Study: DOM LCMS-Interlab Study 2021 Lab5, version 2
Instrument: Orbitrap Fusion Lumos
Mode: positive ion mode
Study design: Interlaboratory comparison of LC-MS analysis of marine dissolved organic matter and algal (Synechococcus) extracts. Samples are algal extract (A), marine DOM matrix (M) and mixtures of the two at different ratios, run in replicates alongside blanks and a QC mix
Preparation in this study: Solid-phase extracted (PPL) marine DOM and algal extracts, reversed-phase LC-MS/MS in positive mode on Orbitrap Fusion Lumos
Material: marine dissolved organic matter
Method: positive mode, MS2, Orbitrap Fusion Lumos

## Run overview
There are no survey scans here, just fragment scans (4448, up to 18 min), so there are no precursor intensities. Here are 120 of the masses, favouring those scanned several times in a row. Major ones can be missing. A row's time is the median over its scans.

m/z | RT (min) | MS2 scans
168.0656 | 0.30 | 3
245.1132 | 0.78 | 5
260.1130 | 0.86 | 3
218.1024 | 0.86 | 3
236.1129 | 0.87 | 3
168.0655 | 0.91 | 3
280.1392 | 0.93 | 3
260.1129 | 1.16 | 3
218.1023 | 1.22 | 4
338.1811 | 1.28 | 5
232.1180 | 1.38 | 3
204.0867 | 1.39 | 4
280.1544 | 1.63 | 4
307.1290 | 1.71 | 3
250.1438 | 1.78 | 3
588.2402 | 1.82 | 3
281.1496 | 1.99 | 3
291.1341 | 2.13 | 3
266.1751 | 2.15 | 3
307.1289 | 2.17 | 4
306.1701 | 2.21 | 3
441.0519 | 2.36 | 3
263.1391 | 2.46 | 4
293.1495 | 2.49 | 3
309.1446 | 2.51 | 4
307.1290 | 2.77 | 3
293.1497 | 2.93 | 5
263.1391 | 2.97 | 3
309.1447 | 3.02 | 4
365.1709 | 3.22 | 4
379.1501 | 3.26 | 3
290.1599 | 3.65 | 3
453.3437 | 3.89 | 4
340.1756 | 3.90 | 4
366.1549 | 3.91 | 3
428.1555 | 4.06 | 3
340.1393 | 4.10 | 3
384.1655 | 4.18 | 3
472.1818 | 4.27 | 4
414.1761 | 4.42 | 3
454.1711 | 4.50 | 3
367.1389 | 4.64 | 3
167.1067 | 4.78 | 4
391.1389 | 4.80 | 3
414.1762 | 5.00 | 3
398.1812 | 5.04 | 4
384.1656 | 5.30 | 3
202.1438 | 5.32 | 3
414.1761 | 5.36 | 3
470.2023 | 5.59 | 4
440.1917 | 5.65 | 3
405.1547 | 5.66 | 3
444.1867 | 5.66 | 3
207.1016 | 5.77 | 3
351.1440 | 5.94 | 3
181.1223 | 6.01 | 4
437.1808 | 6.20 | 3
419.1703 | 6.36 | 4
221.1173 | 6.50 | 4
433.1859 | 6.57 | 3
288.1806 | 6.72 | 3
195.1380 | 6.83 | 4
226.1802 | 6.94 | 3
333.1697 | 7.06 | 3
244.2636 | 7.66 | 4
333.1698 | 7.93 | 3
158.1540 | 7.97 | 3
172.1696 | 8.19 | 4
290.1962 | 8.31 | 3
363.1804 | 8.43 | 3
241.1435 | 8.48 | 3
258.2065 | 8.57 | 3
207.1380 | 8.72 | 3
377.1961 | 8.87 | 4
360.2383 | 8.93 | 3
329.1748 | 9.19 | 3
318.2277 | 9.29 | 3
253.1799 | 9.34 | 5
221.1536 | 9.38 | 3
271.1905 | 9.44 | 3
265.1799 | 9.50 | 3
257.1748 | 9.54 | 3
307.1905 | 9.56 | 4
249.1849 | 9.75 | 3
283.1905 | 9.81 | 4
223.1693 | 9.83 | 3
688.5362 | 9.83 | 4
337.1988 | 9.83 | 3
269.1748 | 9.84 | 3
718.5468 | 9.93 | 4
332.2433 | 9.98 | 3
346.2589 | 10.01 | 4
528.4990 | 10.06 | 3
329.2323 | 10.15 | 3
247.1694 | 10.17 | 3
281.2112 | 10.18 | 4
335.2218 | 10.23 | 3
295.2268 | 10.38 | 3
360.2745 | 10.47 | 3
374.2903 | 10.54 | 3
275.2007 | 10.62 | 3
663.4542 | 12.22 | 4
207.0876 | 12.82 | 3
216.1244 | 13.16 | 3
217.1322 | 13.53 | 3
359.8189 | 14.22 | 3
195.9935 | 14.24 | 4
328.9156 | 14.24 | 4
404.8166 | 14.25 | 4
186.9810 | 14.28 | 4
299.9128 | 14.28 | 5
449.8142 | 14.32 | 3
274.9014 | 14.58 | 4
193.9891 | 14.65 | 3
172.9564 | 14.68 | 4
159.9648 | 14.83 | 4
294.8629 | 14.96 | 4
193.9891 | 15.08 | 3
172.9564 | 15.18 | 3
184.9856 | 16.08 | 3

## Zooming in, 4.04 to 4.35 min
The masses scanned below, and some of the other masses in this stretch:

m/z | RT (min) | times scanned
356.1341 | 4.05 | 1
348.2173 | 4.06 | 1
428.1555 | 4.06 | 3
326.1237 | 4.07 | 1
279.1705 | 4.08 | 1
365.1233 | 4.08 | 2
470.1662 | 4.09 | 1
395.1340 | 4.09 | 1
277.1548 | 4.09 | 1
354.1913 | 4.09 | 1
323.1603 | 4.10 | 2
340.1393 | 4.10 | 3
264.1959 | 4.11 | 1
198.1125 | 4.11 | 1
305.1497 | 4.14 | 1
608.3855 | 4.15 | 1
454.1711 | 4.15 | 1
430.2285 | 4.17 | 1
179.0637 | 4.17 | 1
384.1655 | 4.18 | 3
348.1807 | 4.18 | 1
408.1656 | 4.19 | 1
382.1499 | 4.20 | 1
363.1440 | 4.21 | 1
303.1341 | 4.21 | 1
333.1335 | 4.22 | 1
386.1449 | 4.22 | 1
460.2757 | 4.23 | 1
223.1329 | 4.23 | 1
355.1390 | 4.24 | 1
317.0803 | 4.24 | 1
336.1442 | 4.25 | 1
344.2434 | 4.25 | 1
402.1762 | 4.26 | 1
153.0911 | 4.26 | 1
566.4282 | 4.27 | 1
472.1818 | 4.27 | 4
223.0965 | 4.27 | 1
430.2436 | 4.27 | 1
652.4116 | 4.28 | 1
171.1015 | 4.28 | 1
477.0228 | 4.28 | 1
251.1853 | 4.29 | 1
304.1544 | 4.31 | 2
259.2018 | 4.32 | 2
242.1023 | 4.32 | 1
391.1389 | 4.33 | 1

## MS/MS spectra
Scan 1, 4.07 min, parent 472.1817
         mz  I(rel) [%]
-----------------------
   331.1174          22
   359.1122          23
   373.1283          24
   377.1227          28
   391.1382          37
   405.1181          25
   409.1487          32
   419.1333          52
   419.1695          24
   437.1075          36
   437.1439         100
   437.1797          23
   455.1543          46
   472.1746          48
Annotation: C21H30NO11+; most likely C21H26O11 as [M+NH4]+. No structure assigned. (p = 0.99).
Peak formulas, by exact mass: 455.1543 C21H27O11+; 437.1439 C21H25O10+; 419.1333 C21H23O9+; 409.1487 C20H25O9+; 405.1181 C20H21O9+; 391.1382 C20H23O8+; 377.1227 C19H21O8+; 373.1283 C20H21O7+; 359.1122 C19H19O7+; 331.1174 C18H19O6+

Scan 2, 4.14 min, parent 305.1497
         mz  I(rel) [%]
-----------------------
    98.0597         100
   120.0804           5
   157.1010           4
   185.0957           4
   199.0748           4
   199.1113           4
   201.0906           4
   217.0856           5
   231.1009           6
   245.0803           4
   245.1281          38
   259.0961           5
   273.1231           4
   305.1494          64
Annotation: C16H21N2O4+; most likely C16H20N2O4 as [M+H]+. No structure assigned. (p = 0.76). Likely class: Carboxylic acids and derivatives.
Peak formulas, by exact mass: 305.1494 C16H21N2O4+ precursor; 273.1231 C15H17N2O3+; 259.0961 C15H15O4+; 245.1281 C14H17N2O2+; 245.0803 C14H13O4+; 231.1009 C14H15O3+; 217.0856 C13H13O3+; 199.1113 C14H15O+; 199.0748 C13H11O2+; 185.0957 C13H13O+; 157.1010 C12H13+; 120.0804 C8H10N+; 98.0597 C5H8NO+
Chance of each structure: CNC(CCC(=O)O)C(=O)NC(Cc1ccccc1)C(=O)OC as [M+H-H2O]+, p=0.08; COC(=O)C(Cc1ccccc1)NC(=O)C1CCC(=O)N1C as [M+H]+ (in silico), p=0.03; something else, p=0.89

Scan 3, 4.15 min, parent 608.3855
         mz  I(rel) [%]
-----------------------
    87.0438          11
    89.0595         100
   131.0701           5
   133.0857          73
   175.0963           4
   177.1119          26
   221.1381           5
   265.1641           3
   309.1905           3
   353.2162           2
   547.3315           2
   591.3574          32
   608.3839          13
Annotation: Level 3: C26H54O14 | [M+NH4]+ | HO-PEG13-OH or isomer | O(CCOCCOCCO)CCOCCOCCOCCOCCOCCOCCOCCOCCOCCO.
Peak formulas, by exact mass: 608.3839 C26H58NO14+ precursor; 309.1905 C14H29O7+; 265.1641 C12H25O6+; 221.1381 C10H21O5+; 177.1119 C8H17O4+; 133.0857 C6H13O3+; 89.0595 C4H9O2+; 87.0438 C4H7O2+

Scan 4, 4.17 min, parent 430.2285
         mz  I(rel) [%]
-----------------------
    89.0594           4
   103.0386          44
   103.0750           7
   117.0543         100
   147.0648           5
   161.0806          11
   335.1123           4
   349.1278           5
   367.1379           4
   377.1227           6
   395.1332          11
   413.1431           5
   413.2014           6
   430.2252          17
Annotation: C17H36NO11+; most likely C17H32O11 as [M+NH4]+. No structure assigned. (p = 0.96). Likely class: Carboxylic acids and derivatives.
Peak formulas, by exact mass: 430.2252 C17H36NO11+ precursor; 413.2014 C17H33O11+; 161.0806 C7H13O4+; 147.0648 C6H11O4+; 117.0543 C5H9O3+; 103.0750 C5H11O2+; 103.0386 C4H7O3+
Chance of each structure for C17H32O11 [M+NH4]+: COC(=O)COCCOCCOCCOCCOCCOCCOCC(=O)O, p=0.44; something else, p=0.56

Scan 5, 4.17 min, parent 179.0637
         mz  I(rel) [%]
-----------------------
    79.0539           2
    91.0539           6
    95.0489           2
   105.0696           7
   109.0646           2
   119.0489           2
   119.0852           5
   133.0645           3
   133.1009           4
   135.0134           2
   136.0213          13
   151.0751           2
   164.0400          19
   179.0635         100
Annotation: C9H11N2S+; most likely C9H10N2S as [M+H]+. No structure assigned. (p = 0.90).
Peak formulas, by exact mass: 179.0635 C9H11N2S+ precursor; 164.0400 C8H8N2S+•; 136.0213 C7H6NS+; 135.0134 C7H5NS+•; 119.0852 C9H11+; 105.0696 C8H9+; 91.0539 C7H7+; 79.0539 C6H7+
Chance of each structure for C9H10N2S [M+H]+: N,N-dimethyl-1,3-benzothiazol-2-amine, CN(C)c1nc2ccccc2s1, p=0.27; something else, p=0.73

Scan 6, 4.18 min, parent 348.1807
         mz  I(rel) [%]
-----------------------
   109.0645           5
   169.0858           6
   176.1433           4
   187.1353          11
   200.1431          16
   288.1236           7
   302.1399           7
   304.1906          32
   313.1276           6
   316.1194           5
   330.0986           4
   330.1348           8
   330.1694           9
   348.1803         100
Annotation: C19H26NO5+; most likely C19H25NO5 as [M+H]+. No structure assigned. (p = 0.71).
Peak formulas, by exact mass: 348.1803 C19H26NO5+ precursor; 330.1694 C19H24NO4+; 304.1906 C18H26NO3+; 200.1431 C14H18N+; 187.1353 C13H17N+•; 176.1433 C12H18N+; 169.0858 C9H13O3+; 109.0645 C7H9O+

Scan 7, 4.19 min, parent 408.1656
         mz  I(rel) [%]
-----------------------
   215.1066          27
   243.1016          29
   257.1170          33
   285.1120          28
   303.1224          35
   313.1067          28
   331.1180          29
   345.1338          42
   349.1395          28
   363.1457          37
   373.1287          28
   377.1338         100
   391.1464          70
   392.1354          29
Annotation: Best ion formula, uncertain: C20H26NO8+. (p = 0.54).
Peak formulas, by exact mass: 331.1180 C18H19O6+; 313.1067 C18H17O5+; 303.1224 C17H19O5+; 285.1120 C17H17O4+; 257.1170 C16H17O3+; 243.1016 C15H15O3+; 215.1066 C14H15O2+

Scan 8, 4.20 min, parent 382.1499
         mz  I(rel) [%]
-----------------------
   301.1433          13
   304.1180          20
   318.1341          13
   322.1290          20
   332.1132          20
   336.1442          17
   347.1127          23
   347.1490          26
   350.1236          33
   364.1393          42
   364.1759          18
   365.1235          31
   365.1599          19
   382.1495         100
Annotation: Composition C18H24NO8+; not identified further. (p = 0.97).
Peak formulas, by exact mass: 382.1495 C18H24NO8+ precursor; 365.1235 C18H21O8+; 364.1393 C18H22NO7+; 350.1236 C17H20NO7+; 347.1127 C18H19O7+; 336.1442 C17H22NO6+; 332.1132 C17H18NO6+; 304.1180 C16H18NO5+

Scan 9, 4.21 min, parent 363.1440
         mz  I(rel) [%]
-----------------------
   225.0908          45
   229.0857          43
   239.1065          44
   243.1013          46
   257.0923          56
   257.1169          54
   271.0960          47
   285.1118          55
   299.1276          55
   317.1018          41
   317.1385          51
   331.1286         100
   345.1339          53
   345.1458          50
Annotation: C19H23O7+; most likely C19H22O7 as [M+H]+. No structure assigned. (p = 0.93).
Peak formulas, by exact mass: 317.1385 C18H21O5+; 317.1018 C17H17O6+; 299.1276 C18H19O4+; 285.1118 C17H17O4+; 271.0960 C16H15O4+; 257.1169 C16H17O3+; 243.1013 C15H15O3+; 239.1065 C16H15O2+; 229.0857 C14H13O3+; 225.0908 C15H13O2+

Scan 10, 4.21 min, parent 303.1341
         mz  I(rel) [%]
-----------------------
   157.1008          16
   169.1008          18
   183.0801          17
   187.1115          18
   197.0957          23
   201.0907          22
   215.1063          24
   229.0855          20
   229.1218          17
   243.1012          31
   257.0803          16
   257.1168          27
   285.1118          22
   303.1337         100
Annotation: Best ion formula, uncertain: C16H19N2O4+. (p = 0.78).
Peak formulas, by exact mass: 303.1337 C16H19N2O4+ precursor; 257.0803 C15H13O4+; 243.1012 C15H15O3+; 229.1218 C15H17O2+; 229.0855 C14H13O3+; 215.1063 C14H15O2+; 201.0907 C13H13O2+; 197.0957 C14H13O+; 187.1115 C13H15O+; 183.0801 C13H11O+; 169.1008 C13H13+; 157.1008 C12H13+

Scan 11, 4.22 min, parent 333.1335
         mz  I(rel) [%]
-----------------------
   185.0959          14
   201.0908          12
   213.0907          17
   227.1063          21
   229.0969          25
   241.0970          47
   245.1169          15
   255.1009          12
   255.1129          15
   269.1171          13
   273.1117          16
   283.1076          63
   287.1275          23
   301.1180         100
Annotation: Best ion formula, uncertain: C18H21O6+. (p = 0.62).
Peak formulas, by exact mass: 287.1275 C17H19O4+; 273.1117 C16H17O4+; 269.1171 C17H17O3+; 255.1009 C16H15O3+; 245.1169 C15H17O3+; 227.1063 C15H15O2+; 213.0907 C14H13O2+; 201.0908 C13H13O2+; 185.0959 C13H13O+

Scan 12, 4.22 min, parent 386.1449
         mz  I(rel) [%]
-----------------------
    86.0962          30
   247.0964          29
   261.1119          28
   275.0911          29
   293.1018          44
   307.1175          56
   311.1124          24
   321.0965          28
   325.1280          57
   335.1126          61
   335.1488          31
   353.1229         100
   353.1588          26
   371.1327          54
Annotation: Best ion formula, uncertain: C17H24NO9+. (p = 0.84).
Peak formulas, by exact mass: 325.1280 C16H21O7+; 321.0965 C16H17O7+; 311.1124 C15H19O7+; 307.1175 C16H19O6+; 293.1018 C15H17O6+; 275.0911 C15H15O5+; 261.1119 C15H17O4+; 247.0964 C14H15O4+; 86.0962 C5H12N+

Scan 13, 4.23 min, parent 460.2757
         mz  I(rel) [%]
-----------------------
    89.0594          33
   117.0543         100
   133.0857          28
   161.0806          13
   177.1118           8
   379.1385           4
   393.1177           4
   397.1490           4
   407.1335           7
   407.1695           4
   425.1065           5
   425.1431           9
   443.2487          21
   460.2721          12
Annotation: C19H42NO11+; most likely C19H38O11 as [M+NH4]+. No structure assigned. (p = 0.98). Likely class: Carboxylic acids and derivatives.
Peak formulas, by exact mass: 460.2721 C19H42NO11+ precursor; 443.2487 C19H39O11+; 177.1118 C8H17O4+; 161.0806 C7H13O4+; 133.0857 C6H13O3+; 117.0543 C5H9O3+; 89.0594 C4H9O2+
Chance of each structure for C19H38O11 [M+NH4]+: COC(=O)COCCOCCOCCOCCOCCOCCOCCOCCO, p=0.23; O=C(O)CCOCCOCCOCCOCCOCCOCCOCCOCCO, p=0.07; something else, p=0.70

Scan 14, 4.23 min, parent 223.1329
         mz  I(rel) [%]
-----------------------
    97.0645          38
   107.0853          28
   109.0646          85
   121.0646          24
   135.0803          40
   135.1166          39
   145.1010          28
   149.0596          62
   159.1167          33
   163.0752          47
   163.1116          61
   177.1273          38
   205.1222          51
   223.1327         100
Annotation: Composition C13H19O3+; not identified further. (p = 1.00).
Peak formulas, by exact mass: 223.1327 C13H19O3+ precursor; 205.1222 C13H17O2+; 177.1273 C12H17O+; 163.1116 C11H15O+; 163.0752 C10H11O2+; 159.1167 C12H15+; 149.0596 C9H9O2+; 145.1010 C11H13+; 135.1166 C10H15+; 135.0803 C9H11O+; 121.0646 C8H9O+; 109.0646 C7H9O+; 107.0853 C8H11+; 97.0645 C6H9O+

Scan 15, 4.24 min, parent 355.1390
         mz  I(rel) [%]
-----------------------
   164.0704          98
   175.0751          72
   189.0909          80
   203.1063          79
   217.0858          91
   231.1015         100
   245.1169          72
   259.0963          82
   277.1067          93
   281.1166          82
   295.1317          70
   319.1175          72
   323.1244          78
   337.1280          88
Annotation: C17H23O8+; most likely C17H22O8 as [M+H]+. No structure assigned. (p = 0.91).
Peak formulas, by exact mass: 337.1280 C17H21O7+; 319.1175 C17H19O6+; 277.1067 C15H17O5+; 259.0963 C15H15O4+; 245.1169 C15H17O3+; 231.1015 C14H15O3+; 217.0858 C13H13O3+; 203.1063 C13H15O2+; 189.0909 C12H13O2+; 175.0751 C11H11O2+

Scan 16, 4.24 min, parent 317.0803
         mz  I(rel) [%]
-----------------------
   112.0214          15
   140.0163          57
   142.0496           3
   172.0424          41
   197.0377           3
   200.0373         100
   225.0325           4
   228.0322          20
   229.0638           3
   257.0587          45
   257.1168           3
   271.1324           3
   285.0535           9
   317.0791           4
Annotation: C12H17N2O6S+; most likely C12H16N2O6S as [M+H]+. No structure assigned. (p = 0.97). Likely class: Carboxylic acids and derivatives.
Peak formulas, by exact mass: 317.0791 C12H17N2O6S+ precursor; 285.0535 C11H13N2O5S+; 257.0587 C10H13N2O4S+; 228.0322 C9H10NO4S+; 225.0325 C9H9N2O3S+; 200.0373 C8H10NO3S+; 172.0424 C7H10NO2S+; 140.0163 C6H6NOS+; 112.0214 C5H6NS+
Chance of each structure for C12H16N2O6S [M+H]+: COC(=O)CNC(=O)C1CSC2(C(=O)OC)CCC(=O)N12 (in silico), p=0.11; something else, p=0.89

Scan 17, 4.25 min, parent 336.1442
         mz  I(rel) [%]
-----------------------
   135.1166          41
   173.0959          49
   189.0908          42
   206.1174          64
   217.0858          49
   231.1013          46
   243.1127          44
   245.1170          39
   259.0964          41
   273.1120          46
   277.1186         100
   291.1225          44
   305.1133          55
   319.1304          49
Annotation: Best ion formula, uncertain: C17H22NO6+. (p = 0.57).
Peak formulas, by exact mass: 291.1225 C16H19O5+; 273.1120 C16H17O4+; 259.0964 C15H15O4+; 245.1170 C15H17O3+; 231.1013 C14H15O3+; 217.0858 C13H13O3+; 206.1174 C12H16NO2+; 189.0908 C12H13O2+; 173.0959 C12H13O+; 135.1166 C10H15+

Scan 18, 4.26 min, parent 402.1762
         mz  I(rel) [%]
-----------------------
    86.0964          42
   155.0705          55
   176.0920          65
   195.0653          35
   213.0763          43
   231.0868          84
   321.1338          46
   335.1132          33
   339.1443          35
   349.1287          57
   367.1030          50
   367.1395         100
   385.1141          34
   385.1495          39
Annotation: Composition C18H28NO9+; not identified further.

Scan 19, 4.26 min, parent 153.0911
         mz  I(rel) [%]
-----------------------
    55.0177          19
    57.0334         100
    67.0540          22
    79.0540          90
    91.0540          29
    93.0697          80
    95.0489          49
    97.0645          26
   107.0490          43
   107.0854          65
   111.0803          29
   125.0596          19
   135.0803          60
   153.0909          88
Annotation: Composition C9H13O2+; not identified further. (p = 1.00).
Peak formulas, by exact mass: 153.0909 C9H13O2+ precursor; 135.0803 C9H11O+; 125.0596 C7H9O2+; 111.0803 C7H11O+; 107.0854 C8H11+; 107.0490 C7H7O+; 97.0645 C6H9O+; 95.0489 C6H7O+; 93.0697 C7H9+; 91.0540 C7H7+; 79.0540 C6H7+; 67.0540 C5H7+; 57.0334 C3H5O+; 55.0177 C3H3O+

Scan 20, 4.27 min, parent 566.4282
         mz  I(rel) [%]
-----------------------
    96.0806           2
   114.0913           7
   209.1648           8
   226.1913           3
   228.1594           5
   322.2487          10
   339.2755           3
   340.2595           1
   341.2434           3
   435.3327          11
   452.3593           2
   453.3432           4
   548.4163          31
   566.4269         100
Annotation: Tentatively O=C1CCCCCNC(=O)CCCCCNC(=O)CCCCCNC(=O)CCCCCNC(=O)CCCCCN1 (C30H55N5O5, [M+H]+). (p = 0.58).
Peak formulas, by exact mass: 566.4269 C30H56N5O5+ precursor; 548.4163 C30H54N5O4+; 453.3432 C24H45N4O4+; 452.3593 C24H46N5O3+; 435.3327 C24H43N4O3+; 341.2434 C18H33N2O4+; 339.2755 C18H35N4O2+; 322.2487 C18H32N3O2+; 228.1594 C12H22NO3+; 226.1913 C12H24N3O+; 209.1648 C12H21N2O+; 114.0913 C6H12NO+; 96.0806 C6H10N+
Chance of each structure for C30H55N5O5 [M+H]+: O=C1CCCCCNC(=O)CCCCCNC(=O)CCCCCNC(=O)CCCCCNC(=O)CCCCCN1, p=0.58; something else, p=0.42

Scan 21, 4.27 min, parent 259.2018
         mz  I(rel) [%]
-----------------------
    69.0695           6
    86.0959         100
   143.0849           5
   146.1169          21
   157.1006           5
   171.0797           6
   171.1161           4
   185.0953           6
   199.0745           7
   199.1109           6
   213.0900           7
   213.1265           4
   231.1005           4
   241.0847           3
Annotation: Tentatively Leu-leu-ome, COC(=O)C(CC(C)C)NC(=O)C(N)CC(C)C or a related isomer (C13H26N2O3, [M+H]+). (p = 0.57). Likely class: Carboxylic acids and derivatives.
Peak formulas, by exact mass: 146.1169 C7H16NO2+; 86.0959 C5H12N+; 69.0695 C5H9+

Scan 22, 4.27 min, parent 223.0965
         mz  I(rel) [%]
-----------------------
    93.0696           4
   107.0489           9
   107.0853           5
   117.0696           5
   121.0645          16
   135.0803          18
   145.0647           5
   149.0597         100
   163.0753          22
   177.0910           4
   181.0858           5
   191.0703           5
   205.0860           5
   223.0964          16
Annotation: Composition C12H15O4+; not identified further. (p = 1.00).
Peak formulas, by exact mass: 223.0964 C12H15O4+ precursor; 205.0860 C12H13O3+; 191.0703 C11H11O3+; 181.0858 C10H13O3+; 177.0910 C11H13O2+; 163.0753 C10H11O2+; 149.0597 C9H9O2+; 145.0647 C10H9O+; 135.0803 C9H11O+; 121.0645 C8H9O+; 117.0696 C9H9+; 107.0853 C8H11+; 107.0489 C7H7O+; 93.0696 C7H9+

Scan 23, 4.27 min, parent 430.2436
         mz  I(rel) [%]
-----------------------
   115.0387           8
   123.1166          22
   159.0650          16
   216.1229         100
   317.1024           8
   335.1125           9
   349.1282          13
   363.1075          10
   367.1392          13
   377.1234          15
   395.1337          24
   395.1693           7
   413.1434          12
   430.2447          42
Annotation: Tentatively COC(=O)CCC(=O)OCCN1C(C)(C)CC(OC(=O)CCC(=O)OC)CC1(C)C or a related isomer (C21H35NO8, [M+H]+). (p = 0.52). Likely class: Carboxylic acids and derivatives.
Peak formulas, by exact mass: 430.2447 C21H36NO8+ precursor; 216.1229 C10H18NO4+; 159.0650 C7H11O4+; 123.1166 C9H15+; 115.0387 C5H7O3+
Chance of each structure for C21H35NO8 [M+H]+: COC(=O)CCC(=O)OCCN1C(C)(C)CC(OC(=O)CCC(=O)OC)CC1(C)C, p=0.27; CC1(C)CC(OC(=O)CCCC(=O)O)CC(C)(C)N1CCOC(=O)CCCC(=O)O (in silico), p=0.03; something else, p=0.70

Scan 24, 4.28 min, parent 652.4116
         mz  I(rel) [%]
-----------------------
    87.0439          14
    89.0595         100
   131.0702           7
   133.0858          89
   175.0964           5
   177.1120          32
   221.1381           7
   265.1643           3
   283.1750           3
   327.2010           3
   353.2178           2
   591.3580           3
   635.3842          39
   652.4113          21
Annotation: [M+NH4]+ of C28H58O15. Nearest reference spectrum HO-PEG14-OH, C(COCCOCCOCCOCCOCCOCCOCCOCCOCCOCCOCCOCCO)OCCO; the fit is partial, so an isomer is as likely.
Peak formulas, by exact mass: 652.4113 C28H62NO15+ precursor; 221.1381 C10H21O5+; 177.1120 C8H17O4+; 175.0964 C8H15O4+; 133.0858 C6H13O3+; 131.0702 C6H11O3+; 89.0595 C4H9O2+; 87.0439 C4H7O2+

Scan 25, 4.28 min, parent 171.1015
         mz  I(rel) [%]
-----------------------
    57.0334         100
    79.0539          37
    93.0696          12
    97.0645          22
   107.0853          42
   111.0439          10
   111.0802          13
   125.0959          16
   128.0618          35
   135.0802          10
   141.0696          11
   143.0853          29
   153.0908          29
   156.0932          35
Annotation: Composition C9H15O3+; not identified further. (p = 1.00).
Peak formulas, by exact mass: 153.0908 C9H13O2+; 135.0802 C9H11O+; 125.0959 C8H13O+; 111.0802 C7H11O+; 111.0439 C6H7O2+; 107.0853 C8H11+; 97.0645 C6H9O+; 93.0696 C7H9+; 79.0539 C6H7+; 57.0334 C3H5O+

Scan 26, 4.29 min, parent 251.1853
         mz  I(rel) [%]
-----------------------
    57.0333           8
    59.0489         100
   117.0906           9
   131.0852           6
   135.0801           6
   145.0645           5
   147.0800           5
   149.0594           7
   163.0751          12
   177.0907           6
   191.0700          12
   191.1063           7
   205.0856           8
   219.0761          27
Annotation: Tentatively Tetrapropylene glycol, CC(O)COC(C)COC(C)COC(C)CO or a related isomer (C12H26O5, [M+H]+). (p = 0.50). Likely class: Organooxygen compounds.
Peak formulas, by exact mass: 135.0801 C9H11O+; 131.0852 C10H11+; 117.0906 C6H13O2+; 59.0489 C3H7O+; 57.0333 C3H5O+
Chance of each structure for C12H26O5 [M+H]+: Tetrapropylene glycol, CC(O)COC(C)COC(C)COC(C)CO, p=0.16; something else, p=0.84

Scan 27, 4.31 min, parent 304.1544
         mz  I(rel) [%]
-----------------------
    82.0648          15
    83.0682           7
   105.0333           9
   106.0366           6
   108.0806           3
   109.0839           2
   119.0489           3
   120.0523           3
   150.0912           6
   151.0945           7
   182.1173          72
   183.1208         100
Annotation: Tentatively Cocaine, COC(=O)C1C(OC(=O)c2ccccc2)CC2CCC1N2C (C17H21NO4, [M+H]+). Some main peaks are unassigned, so the spectrum may be mixed.

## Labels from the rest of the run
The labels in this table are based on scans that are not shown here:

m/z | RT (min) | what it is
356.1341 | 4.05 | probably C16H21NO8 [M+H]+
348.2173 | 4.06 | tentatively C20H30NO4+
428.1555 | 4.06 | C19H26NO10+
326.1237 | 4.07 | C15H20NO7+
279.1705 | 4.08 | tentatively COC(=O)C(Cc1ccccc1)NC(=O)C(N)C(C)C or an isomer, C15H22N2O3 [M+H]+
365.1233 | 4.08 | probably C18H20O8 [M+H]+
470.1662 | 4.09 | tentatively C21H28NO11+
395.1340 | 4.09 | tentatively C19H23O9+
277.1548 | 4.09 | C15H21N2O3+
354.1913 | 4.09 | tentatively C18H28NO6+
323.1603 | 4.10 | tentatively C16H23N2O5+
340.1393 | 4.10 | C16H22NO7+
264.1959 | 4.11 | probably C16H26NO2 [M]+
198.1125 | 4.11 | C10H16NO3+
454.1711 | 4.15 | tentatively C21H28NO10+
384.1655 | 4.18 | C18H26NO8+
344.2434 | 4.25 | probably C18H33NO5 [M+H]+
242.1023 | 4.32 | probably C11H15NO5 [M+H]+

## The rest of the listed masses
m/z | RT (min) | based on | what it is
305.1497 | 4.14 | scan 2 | probably C16H20N2O4 [M+H]+
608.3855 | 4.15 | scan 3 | tentatively HO-PEG13-OH or an isomer, C26H54O14 [M+NH4]+, usually a lab contaminant
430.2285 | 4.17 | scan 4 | probably C17H32O11 [M+NH4]+
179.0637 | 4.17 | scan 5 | probably C9H10N2S [M+H]+
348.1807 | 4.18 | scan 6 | probably C19H25NO5 [M+H]+
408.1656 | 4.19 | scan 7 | tentatively C20H26NO8+
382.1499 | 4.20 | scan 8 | C18H24NO8+
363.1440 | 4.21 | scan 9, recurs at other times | probably C19H22O7 [M+H]+ (perhaps background, or a peak's tail)
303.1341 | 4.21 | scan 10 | tentatively C16H19N2O4+
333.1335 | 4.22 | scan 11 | tentatively C18H21O6+
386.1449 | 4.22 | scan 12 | tentatively C17H24NO9+
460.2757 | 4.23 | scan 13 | probably C19H38O11 [M+NH4]+
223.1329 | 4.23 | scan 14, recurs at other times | C13H19O3+ (perhaps background, or a peak's tail)
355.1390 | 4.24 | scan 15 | probably C17H22O8 [M+H]+
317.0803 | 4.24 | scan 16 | probably C12H16N2O6S [M+H]+
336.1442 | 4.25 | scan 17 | tentatively C17H22NO6+
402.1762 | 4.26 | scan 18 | probably C18H28NO9+
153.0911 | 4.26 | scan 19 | C9H13O2+
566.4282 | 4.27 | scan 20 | tentatively O=C1CCCCCNC(=O)CCCCCNC(=O)CCCCCNC(=O)CCCCCNC(=O)CCCCCN1, C30H55N5O5 [M+H]+, usually a lab contaminant
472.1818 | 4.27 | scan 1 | probably C21H26O11 [M+NH4]+
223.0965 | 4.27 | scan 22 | C12H15O4+
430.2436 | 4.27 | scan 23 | tentatively COC(=O)CCC(=O)OCCN1C(C)(C)CC(OC(=O)CCC(=O)OC)CC1(C)C or an isomer, C21H35NO8 [M+H]+, usually a lab contaminant
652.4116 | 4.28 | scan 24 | tentatively HO-PEG14-OH or an isomer, C28H58O15 [M+NH4]+, usually a lab contaminant
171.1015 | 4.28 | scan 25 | C9H15O3+
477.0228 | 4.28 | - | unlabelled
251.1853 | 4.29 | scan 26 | tentatively Tetrapropylene glycol or an isomer, C12H26O5 [M+H]+, usually a lab contaminant
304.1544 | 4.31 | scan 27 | tentatively Cocaine, C17H21NO4 [M+H]+ (the spectrum may be mixed)
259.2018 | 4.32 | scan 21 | tentatively Leu-leu-ome or an isomer, C13H26N2O3 [M+H]+
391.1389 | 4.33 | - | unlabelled